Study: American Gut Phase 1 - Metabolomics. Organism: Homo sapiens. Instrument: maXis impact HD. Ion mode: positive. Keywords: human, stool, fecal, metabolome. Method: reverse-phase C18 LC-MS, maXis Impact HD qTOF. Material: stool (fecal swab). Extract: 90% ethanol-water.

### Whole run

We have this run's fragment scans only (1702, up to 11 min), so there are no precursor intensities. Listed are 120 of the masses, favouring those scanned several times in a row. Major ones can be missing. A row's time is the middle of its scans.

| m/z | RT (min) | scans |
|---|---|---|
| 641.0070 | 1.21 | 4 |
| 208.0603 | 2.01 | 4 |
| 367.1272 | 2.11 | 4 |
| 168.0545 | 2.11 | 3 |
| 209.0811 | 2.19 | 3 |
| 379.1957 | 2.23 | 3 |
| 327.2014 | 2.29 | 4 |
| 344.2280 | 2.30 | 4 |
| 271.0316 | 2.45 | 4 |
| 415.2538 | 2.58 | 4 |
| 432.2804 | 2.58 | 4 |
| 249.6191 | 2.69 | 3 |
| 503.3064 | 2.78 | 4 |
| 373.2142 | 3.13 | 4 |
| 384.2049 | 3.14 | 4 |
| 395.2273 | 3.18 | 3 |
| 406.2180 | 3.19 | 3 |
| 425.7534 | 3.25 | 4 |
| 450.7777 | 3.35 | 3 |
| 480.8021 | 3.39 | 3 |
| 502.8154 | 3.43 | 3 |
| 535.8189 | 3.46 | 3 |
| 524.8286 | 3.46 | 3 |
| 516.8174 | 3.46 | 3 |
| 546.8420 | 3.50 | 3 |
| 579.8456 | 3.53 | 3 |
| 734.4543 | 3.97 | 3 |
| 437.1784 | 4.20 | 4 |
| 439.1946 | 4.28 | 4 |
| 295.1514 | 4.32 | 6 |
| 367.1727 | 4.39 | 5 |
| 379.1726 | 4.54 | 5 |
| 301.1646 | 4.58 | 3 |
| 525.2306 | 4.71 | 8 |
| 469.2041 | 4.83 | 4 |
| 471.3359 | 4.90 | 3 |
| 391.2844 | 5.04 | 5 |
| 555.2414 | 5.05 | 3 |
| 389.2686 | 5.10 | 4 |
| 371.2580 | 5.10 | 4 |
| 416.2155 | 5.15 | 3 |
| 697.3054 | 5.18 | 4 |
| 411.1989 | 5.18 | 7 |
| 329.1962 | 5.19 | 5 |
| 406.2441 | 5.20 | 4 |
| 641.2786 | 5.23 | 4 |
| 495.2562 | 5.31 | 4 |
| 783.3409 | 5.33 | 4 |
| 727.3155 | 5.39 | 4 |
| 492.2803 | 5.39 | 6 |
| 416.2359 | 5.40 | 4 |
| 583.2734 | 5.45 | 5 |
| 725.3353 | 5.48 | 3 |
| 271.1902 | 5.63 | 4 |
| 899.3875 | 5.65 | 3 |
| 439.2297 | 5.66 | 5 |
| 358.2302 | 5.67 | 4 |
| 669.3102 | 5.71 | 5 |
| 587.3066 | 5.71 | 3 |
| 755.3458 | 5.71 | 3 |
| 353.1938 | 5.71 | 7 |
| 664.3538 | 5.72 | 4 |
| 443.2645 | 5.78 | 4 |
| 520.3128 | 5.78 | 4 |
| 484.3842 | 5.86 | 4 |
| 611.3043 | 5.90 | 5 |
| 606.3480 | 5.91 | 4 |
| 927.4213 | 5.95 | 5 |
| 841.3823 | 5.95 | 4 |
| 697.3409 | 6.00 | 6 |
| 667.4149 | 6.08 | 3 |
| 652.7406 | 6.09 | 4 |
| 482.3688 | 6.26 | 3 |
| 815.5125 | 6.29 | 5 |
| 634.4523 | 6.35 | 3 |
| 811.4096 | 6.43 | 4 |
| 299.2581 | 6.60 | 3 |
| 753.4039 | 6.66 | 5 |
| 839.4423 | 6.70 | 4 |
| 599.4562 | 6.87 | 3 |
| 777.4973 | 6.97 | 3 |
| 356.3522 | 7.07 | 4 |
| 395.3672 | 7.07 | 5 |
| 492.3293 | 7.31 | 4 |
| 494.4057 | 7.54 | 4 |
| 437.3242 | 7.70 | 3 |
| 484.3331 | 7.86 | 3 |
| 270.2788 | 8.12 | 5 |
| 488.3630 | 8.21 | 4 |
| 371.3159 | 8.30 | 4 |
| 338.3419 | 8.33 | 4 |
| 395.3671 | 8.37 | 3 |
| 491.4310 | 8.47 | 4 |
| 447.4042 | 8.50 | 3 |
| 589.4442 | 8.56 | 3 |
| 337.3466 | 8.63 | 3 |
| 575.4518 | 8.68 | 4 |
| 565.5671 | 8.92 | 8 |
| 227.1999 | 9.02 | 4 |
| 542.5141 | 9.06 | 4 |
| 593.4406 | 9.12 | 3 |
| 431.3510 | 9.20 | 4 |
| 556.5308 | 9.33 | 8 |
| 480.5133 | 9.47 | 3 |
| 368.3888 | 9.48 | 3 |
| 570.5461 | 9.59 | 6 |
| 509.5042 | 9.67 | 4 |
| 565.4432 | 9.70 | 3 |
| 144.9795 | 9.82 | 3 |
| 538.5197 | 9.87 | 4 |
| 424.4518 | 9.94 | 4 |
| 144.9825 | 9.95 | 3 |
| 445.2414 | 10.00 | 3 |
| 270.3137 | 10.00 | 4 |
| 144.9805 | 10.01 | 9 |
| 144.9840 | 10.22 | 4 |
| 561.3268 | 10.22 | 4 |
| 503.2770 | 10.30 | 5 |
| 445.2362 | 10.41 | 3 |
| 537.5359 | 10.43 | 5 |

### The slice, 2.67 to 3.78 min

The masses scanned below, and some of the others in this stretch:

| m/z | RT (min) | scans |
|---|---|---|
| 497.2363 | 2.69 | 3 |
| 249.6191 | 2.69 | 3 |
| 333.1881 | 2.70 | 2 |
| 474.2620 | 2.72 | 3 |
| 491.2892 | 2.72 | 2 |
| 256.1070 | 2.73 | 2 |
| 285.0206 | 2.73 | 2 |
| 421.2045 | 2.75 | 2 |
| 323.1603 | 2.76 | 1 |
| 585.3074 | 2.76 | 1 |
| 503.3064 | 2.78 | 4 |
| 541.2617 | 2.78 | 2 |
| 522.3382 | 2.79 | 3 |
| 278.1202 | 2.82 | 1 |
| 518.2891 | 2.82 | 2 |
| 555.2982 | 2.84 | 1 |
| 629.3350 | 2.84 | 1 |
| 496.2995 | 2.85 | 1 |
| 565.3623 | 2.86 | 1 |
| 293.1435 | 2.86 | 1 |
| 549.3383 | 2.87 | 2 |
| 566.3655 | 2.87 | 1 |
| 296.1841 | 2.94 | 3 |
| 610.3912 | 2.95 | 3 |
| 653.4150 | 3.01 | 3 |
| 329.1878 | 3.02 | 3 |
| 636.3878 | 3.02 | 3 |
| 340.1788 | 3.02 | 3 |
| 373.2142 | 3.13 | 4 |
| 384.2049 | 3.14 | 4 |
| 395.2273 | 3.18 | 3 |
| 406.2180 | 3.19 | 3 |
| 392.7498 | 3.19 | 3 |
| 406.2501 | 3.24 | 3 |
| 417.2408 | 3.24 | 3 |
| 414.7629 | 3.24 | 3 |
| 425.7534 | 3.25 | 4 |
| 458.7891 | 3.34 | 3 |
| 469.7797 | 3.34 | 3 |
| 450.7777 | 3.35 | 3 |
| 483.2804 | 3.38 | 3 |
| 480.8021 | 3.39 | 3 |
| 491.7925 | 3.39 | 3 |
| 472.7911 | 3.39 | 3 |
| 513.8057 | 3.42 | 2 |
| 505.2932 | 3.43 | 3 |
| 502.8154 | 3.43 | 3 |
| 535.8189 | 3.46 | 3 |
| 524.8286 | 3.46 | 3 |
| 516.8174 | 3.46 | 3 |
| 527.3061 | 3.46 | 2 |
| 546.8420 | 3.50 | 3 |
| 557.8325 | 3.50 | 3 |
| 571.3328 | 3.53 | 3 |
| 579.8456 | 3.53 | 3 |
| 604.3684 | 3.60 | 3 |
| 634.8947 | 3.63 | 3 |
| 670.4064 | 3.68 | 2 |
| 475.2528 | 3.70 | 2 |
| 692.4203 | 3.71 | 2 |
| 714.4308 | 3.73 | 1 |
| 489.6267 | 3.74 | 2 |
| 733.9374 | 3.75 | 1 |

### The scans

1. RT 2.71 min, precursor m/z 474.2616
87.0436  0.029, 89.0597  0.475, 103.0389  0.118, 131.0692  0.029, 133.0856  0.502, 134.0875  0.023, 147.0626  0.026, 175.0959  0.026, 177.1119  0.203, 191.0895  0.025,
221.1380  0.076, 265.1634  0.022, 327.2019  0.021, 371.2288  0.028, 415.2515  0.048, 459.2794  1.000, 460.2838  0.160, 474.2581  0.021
Fragments with one fitting formula: 103.0389 C4H7O3+, 89.0597 C4H9O2+. Possible markers: 89.0597 (polyethylene glycol unit). Formula: undetermined. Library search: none.

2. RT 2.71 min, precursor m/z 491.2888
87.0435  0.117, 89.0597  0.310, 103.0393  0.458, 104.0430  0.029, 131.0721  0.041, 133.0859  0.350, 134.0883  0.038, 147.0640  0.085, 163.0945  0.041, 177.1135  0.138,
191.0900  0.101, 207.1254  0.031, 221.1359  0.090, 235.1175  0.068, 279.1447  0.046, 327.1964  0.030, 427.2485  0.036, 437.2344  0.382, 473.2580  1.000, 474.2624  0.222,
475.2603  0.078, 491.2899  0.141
Ion formula probably C28H44O5P+. This spectrum alone may not be enough to confirm it.

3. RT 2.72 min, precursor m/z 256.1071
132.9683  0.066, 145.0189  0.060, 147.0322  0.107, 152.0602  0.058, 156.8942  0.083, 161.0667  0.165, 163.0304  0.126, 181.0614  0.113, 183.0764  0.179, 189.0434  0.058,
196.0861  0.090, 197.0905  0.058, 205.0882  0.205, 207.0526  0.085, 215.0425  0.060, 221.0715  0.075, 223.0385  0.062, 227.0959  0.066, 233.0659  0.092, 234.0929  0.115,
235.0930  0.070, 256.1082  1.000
Precursor loses C2H4O2 to 196.0861. Formula: undetermined. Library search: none.

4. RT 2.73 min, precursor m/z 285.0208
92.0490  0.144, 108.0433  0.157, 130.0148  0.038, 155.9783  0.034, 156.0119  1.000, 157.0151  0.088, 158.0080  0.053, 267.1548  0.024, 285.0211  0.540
Likely Sulfachloropyridazine, Nc1ccc(S(=O)(=O)Nc2ccc(Cl)nn2)cc1 (C10H9ClN4O2S, [M+H]+). Confidence 0.88. Likely class: Benzene and substituted derivatives.
Structure candidates for C10H9ClN4O2S [M+H]+, most likely first:
  Sulfachloropyridazine, Nc1ccc(S(=O)(=O)Nc2ccc(Cl)nn2)cc1: 88%
  Sulfaclozine, Nc1ccc(S(=O)(=O)Nc2cncc(Cl)n2)cc1: 4%
  none of these: 8%
Peak assignments:
  m/z 92.0490 C6H6N+
  m/z 108.0433 C6H6NO+
  m/z 156.0119 C6H6NO2S+
  m/z 285.0211 C10H10ClN4O2S+ (precursor)

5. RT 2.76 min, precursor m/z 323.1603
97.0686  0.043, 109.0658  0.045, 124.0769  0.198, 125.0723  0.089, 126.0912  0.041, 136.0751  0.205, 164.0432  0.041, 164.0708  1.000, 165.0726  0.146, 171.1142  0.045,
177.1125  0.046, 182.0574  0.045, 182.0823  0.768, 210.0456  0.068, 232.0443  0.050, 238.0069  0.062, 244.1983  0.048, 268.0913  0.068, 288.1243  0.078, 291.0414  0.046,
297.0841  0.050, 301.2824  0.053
Ion formula probably C16H23N2O5+. A better scan would help confirm this. Confidence 0.82.
Peak assignments:
  m/z 126.0912 C7H12NO+
  m/z 136.0751 C8H10NO+
  m/z 164.0708 C9H10NO2+

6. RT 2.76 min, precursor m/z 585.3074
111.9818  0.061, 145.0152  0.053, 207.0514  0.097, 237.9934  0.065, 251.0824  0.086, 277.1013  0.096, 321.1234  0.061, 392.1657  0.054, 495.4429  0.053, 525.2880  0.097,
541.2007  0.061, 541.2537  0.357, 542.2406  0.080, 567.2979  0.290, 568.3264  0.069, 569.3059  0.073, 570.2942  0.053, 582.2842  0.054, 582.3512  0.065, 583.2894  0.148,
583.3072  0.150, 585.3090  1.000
Ion formula probably C34H41N4O5+. Confidence 0.63. Likely class: Tetrapyrroles and derivatives.
Structure candidates for C34H40N4O5 [M+H]+, most likely first:
  CCc1c2[nH]c(c1C)C=C1NC(=Cc3[nH]c(c(C)c3CCC(=O)O)C=c3[nH]c(c(C)c3CC)=C2)C2(CCC(=O)O2)C1(C)O: 7%
  CCc1c2[nH]c(c1C)C=c1[nH]c(c(C)c1CC)=Cc1[nH]c(c(CCC(=O)O)c1C)C=C1NC(=C2)C(C)(O)C12CCC(=O)O2: 5%
  CCc1c2[nH]c(c1C)C=c1[nH]c(c(CCC(=O)O)c1C)=Cc1[nH]c(c(C)c1CCC(=O)O)C=C1NC(=C2)C(C)(CC)C1=O: 4%
  none of these: 84%
Peak assignments:
  m/z 207.0514 C8H7N4O3+
  m/z 251.0824 C15H11N2O2+
  m/z 277.1013 C22H13+
  m/z 321.1234 C19H17N2O3+
  m/z 392.1657 C27H22NO2+
  m/z 525.2880 C32H37N4O3+ (loss of C2H4O2)
  m/z 541.2537 C32H35N3O5+•
  m/z 567.2979 C34H39N4O4+ (loss of H2O)
  m/z 585.3090 C34H41N4O5+ (precursor)

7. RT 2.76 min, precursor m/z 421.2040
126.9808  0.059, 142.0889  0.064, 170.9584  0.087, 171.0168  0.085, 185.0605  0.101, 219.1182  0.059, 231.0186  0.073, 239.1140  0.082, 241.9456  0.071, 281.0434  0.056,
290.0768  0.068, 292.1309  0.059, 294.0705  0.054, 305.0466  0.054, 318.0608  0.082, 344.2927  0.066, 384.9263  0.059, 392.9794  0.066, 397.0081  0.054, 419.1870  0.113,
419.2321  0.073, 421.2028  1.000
Ion formula probably C17H34NaO10+. This ion alone may not settle the call.

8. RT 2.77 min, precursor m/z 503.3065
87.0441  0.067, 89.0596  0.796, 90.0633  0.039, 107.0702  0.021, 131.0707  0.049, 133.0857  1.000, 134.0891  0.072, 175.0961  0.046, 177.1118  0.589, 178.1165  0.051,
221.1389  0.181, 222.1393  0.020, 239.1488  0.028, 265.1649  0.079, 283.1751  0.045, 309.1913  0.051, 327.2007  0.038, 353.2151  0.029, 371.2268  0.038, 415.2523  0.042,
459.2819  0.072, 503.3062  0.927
Level 2: undecaethylene glycol | C22H46O12 | [M+H]+ | OCCOCCOCCOCCOCCOCCOCCOCCOCCOCCOCCO. (Organooxygen compounds).
Peak assignments:
  m/z 87.0441 C4H7O2+
  m/z 89.0596 C4H9O2+
  m/z 107.0702 C4H11O3+
  m/z 131.0707 C6H11O3+
  m/z 175.0961 C8H15O4+
  m/z 221.1389 C10H21O5+
  m/z 239.1488 C10H23O6+
  m/z 265.1649 C12H25O6+
  m/z 283.1751 C12H27O7+
  m/z 327.2007 C14H31O8+
  m/z 459.2819 C20H43O11+ (loss of C2H4O)
  m/z 503.3062 C22H47O12+ (precursor)

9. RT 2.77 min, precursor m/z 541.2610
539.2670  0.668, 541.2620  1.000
Appears at about the same time as scan 8, and together they fit one molecule, C22H46O12, as [M+H]+ there and [M+K]+ here. That would make the ion C22H46KO12+.

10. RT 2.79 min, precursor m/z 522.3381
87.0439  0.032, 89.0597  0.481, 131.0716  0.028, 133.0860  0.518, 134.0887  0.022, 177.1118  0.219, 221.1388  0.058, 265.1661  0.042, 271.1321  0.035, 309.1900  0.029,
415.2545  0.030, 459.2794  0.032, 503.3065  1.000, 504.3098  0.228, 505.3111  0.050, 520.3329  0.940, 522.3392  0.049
Fragments with one fitting formula: 89.0597 C4H9O2+. Possible markers: 89.0597 (polyethylene glycol unit). Formula: undetermined. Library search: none.

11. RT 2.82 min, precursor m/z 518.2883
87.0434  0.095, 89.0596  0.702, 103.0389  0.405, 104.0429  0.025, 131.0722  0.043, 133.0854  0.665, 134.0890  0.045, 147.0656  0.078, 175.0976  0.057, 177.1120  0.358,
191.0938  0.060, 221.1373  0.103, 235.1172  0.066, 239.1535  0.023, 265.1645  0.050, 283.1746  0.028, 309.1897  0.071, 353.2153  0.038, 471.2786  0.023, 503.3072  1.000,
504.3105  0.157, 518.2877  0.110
Fragments with one fitting formula: 103.0389 C4H7O3+, 89.0596 C4H9O2+, 87.0434 C4H7O2+. Possible markers: 89.0596 (polyethylene glycol unit). Formula: undetermined. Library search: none.

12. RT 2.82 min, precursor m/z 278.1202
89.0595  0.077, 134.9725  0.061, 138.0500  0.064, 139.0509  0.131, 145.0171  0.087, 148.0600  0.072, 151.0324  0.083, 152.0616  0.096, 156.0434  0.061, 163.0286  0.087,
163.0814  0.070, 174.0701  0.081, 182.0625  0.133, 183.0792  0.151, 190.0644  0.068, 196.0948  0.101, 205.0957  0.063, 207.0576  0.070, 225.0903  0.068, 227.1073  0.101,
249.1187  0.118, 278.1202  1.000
Fragments with one fitting formula: 89.0595 C4H9O2+. Possible markers: 89.0595 (polyethylene glycol unit). Formula: undetermined. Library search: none.

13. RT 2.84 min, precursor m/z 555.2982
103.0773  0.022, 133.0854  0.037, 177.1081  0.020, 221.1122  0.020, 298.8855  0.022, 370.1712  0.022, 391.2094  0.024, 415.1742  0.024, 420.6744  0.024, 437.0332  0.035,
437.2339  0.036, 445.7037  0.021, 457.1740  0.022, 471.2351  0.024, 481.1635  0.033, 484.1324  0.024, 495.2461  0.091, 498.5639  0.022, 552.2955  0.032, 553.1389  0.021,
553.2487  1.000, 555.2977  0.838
The ion is C23H48NaO13+. This ion alone may not settle the call.

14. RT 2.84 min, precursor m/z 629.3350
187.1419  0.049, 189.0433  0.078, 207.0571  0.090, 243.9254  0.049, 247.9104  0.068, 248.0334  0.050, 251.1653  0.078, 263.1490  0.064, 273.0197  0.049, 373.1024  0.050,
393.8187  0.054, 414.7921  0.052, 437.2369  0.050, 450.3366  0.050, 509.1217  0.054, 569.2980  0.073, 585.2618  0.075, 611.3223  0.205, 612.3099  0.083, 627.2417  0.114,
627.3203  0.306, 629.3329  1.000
Precursor loses NH3 to 612.3099, H2O to 611.3223. Formula: undetermined. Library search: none.

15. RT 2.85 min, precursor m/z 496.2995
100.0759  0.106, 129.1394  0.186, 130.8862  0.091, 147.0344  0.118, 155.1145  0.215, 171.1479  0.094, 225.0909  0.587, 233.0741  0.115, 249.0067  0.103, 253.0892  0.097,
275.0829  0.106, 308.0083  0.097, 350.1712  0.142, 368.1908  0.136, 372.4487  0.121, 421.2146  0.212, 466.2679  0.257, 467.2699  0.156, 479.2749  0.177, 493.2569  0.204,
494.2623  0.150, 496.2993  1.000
Fragments with one fitting formula: 100.0759 C5H10NO+. Formula: undetermined. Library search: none.

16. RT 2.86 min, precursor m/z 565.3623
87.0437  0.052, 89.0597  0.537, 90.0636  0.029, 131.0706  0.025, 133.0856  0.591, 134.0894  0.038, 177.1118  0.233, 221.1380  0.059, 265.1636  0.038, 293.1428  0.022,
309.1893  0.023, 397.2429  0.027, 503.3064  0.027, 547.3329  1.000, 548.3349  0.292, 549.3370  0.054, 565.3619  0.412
Fragments with one fitting formula: 89.0597 C4H9O2+, 87.0437 C4H7O2+. Possible markers: 89.0597 (polyethylene glycol unit). Formula: undetermined. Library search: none.

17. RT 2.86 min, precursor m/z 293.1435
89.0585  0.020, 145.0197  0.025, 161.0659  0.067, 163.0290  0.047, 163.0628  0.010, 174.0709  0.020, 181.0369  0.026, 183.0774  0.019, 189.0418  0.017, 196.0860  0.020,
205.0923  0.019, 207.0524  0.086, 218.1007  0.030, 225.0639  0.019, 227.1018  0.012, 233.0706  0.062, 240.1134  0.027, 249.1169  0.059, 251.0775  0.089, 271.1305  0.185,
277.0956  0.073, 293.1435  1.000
Likely calcium adduct ion: CaC15H25O3+. Confidence 0.55.

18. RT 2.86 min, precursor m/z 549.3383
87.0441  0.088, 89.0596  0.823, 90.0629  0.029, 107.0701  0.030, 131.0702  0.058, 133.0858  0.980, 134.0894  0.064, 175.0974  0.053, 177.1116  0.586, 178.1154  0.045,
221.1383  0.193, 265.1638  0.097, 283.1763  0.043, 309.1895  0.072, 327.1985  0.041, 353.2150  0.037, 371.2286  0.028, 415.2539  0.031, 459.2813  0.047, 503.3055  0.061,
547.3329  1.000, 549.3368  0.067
Fragments with one fitting formula: 131.0702 C6H11O3+, 89.0596 C4H9O2+, 87.0441 C4H7O2+. Possible markers: 89.0596 (polyethylene glycol unit). Formula: undetermined. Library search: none.

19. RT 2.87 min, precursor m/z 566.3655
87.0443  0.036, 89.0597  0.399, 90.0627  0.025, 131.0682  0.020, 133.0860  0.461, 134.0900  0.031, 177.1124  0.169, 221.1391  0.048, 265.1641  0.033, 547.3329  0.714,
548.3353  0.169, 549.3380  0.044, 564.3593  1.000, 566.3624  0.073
Fragments with one fitting formula: 89.0597 C4H9O2+. Possible markers: 89.0597 (polyethylene glycol unit). Formula: undetermined. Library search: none.

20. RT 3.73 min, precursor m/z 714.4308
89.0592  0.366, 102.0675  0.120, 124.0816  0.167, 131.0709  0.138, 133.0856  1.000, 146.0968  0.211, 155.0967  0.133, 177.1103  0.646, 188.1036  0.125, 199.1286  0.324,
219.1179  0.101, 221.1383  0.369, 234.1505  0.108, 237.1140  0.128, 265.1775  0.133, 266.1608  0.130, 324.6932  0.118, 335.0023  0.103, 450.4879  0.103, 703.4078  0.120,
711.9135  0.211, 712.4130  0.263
Fragments with one fitting formula: 146.0968 C10H12N+, 131.0709 C6H11O3+, 89.0592 C4H9O2+. Possible markers: 89.0592 (polyethylene glycol unit). Formula: undetermined. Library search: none.

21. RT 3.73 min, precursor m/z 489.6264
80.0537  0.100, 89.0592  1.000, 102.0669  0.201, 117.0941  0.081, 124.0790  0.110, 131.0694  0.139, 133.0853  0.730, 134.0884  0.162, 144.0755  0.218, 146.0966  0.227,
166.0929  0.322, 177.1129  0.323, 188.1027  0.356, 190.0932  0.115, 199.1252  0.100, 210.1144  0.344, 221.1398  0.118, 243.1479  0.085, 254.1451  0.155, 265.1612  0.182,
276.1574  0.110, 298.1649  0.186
Fragments with one fitting formula: 146.0966 C10H12N+, 89.0592 C4H9O2+. Possible markers: 89.0592 (polyethylene glycol unit). Formula: undetermined. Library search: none.

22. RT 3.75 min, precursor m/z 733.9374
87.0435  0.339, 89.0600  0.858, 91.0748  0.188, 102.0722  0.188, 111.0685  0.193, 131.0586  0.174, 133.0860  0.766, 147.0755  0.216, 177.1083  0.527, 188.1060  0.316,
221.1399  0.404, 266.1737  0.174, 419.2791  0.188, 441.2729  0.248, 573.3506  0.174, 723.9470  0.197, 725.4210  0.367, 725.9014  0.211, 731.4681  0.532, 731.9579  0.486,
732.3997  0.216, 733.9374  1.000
Fragments with one fitting formula: 147.0755 C5H11N2O3+, 91.0748 C4H11O2+, 89.0600 C4H9O2+, 87.0435 C4H7O2+. Possible markers: 89.0600 (polyethylene glycol unit). Formula: undetermined. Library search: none.

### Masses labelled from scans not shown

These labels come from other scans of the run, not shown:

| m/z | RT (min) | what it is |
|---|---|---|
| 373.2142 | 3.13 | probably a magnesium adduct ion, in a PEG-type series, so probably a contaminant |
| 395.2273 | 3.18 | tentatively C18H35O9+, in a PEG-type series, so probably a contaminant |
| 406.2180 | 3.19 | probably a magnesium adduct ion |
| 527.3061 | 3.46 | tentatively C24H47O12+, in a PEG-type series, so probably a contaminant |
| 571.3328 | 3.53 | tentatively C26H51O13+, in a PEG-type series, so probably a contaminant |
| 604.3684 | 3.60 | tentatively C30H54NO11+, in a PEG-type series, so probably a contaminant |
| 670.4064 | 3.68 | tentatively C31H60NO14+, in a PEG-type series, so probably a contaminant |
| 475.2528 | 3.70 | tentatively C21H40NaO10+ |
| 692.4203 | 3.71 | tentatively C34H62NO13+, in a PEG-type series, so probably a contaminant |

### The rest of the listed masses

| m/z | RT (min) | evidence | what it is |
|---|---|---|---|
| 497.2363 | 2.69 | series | likely a PEG-type polymer or detergent, in a series 44.026 Da apart in neutral mass |
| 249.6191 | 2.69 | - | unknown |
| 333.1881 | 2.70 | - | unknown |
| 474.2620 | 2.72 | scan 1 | unknown |
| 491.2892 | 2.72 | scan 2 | tentatively C28H44O5P+ |
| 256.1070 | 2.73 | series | likely a PEG-type polymer or detergent, in a series 44.026 Da apart in neutral mass |
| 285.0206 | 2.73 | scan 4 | likely Sulfachloropyridazine, C10H9ClN4O2S [M+H]+, often an added standard |
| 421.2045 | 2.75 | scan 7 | tentatively C17H34NaO10+ |
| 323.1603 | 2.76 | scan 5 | tentatively C16H23N2O5+ |
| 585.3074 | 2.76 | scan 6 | tentatively C34H41N4O5+ |
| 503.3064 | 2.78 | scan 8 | putatively undecaethylene glycol, C22H46O12 [M+H]+, usually a lab contaminant |
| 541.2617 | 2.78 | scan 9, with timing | probably [M+K]+ of the molecule that gives 503.3064 (putatively undecaethylene glycol), usually a lab contaminant |
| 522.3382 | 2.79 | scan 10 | unknown |
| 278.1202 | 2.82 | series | likely a PEG-type polymer or detergent, in a series 44.026 Da apart in neutral mass |
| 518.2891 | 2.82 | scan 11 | unknown |
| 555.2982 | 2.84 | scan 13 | probably C23H48NaO13+ |
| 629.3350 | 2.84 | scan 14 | unknown |
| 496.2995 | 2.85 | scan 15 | unknown |
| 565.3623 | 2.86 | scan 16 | unknown |
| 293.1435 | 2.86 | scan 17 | probably a calcium adduct ion |
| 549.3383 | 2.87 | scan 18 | unknown |
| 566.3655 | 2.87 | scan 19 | unknown |
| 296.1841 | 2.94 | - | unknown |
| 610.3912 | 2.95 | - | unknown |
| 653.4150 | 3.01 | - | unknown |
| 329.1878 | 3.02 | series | likely a PEG-type polymer or detergent, in a series 44.026 Da apart in neutral mass |
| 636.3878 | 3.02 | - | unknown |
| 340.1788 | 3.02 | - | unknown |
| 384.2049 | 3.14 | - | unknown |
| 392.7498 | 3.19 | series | likely a PEG-type polymer or detergent, in a series 44.026 Da apart in neutral mass |
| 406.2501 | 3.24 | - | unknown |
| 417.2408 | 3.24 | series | likely a PEG-type polymer or detergent, in a series 44.026 Da apart in neutral mass |
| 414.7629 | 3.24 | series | likely a PEG-type polymer or detergent, in a series 44.026 Da apart in neutral mass |
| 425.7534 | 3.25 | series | likely a PEG-type polymer or detergent, in a series 44.026 Da apart in neutral mass |
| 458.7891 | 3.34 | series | likely a PEG-type polymer or detergent, in a series 44.026 Da apart in neutral mass |
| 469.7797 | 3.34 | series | likely a PEG-type polymer or detergent, in a series 44.026 Da apart in neutral mass |
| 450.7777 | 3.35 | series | likely a PEG-type polymer or detergent, in a series 44.026 Da apart in neutral mass |
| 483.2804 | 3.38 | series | likely a PEG-type polymer or detergent, in a series 44.026 Da apart in neutral mass |
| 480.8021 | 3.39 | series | likely a PEG-type polymer or detergent, in a series 44.026 Da apart in neutral mass |
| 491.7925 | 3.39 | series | likely a PEG-type polymer or detergent, in a series 44.026 Da apart in neutral mass |
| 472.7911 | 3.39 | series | likely a PEG-type polymer or detergent, in a series 44.026 Da apart in neutral mass |
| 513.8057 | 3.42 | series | likely a PEG-type polymer or detergent, in a series 44.026 Da apart in neutral mass |
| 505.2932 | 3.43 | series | likely a PEG-type polymer or detergent, in a series 44.026 Da apart in neutral mass |
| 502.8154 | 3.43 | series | likely a PEG-type polymer or detergent, in a series 44.026 Da apart in neutral mass |
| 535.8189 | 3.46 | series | likely a PEG-type polymer or detergent, in a series 44.026 Da apart in neutral mass |
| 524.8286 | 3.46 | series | likely a PEG-type polymer or detergent, in a series 44.026 Da apart in neutral mass |
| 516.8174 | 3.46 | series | likely a PEG-type polymer or detergent, in a series 44.026 Da apart in neutral mass |
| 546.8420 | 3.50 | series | likely a PEG-type polymer or detergent, in a series 44.026 Da apart in neutral mass |
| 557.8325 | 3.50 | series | likely a PEG-type polymer or detergent, in a series 44.026 Da apart in neutral mass |
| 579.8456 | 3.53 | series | likely a PEG-type polymer or detergent, in a series 44.026 Da apart in neutral mass |
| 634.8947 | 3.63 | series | likely a PEG-type polymer or detergent, in a series 44.026 Da apart in neutral mass |
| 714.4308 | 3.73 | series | likely a PEG-type polymer or detergent, in a series 44.026 Da apart in neutral mass |
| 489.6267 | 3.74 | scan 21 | unknown |
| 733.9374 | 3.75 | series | likely a PEG-type polymer or detergent, in a series 44.026 Da apart in neutral mass |

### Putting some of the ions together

- At 2.78 min, 2 masses probably come from one molecule, putatively undecaethylene glycol (C22H46O12), usually a lab contaminant: 503.3064 [M+H]+ and 541.2617 [M+K]+.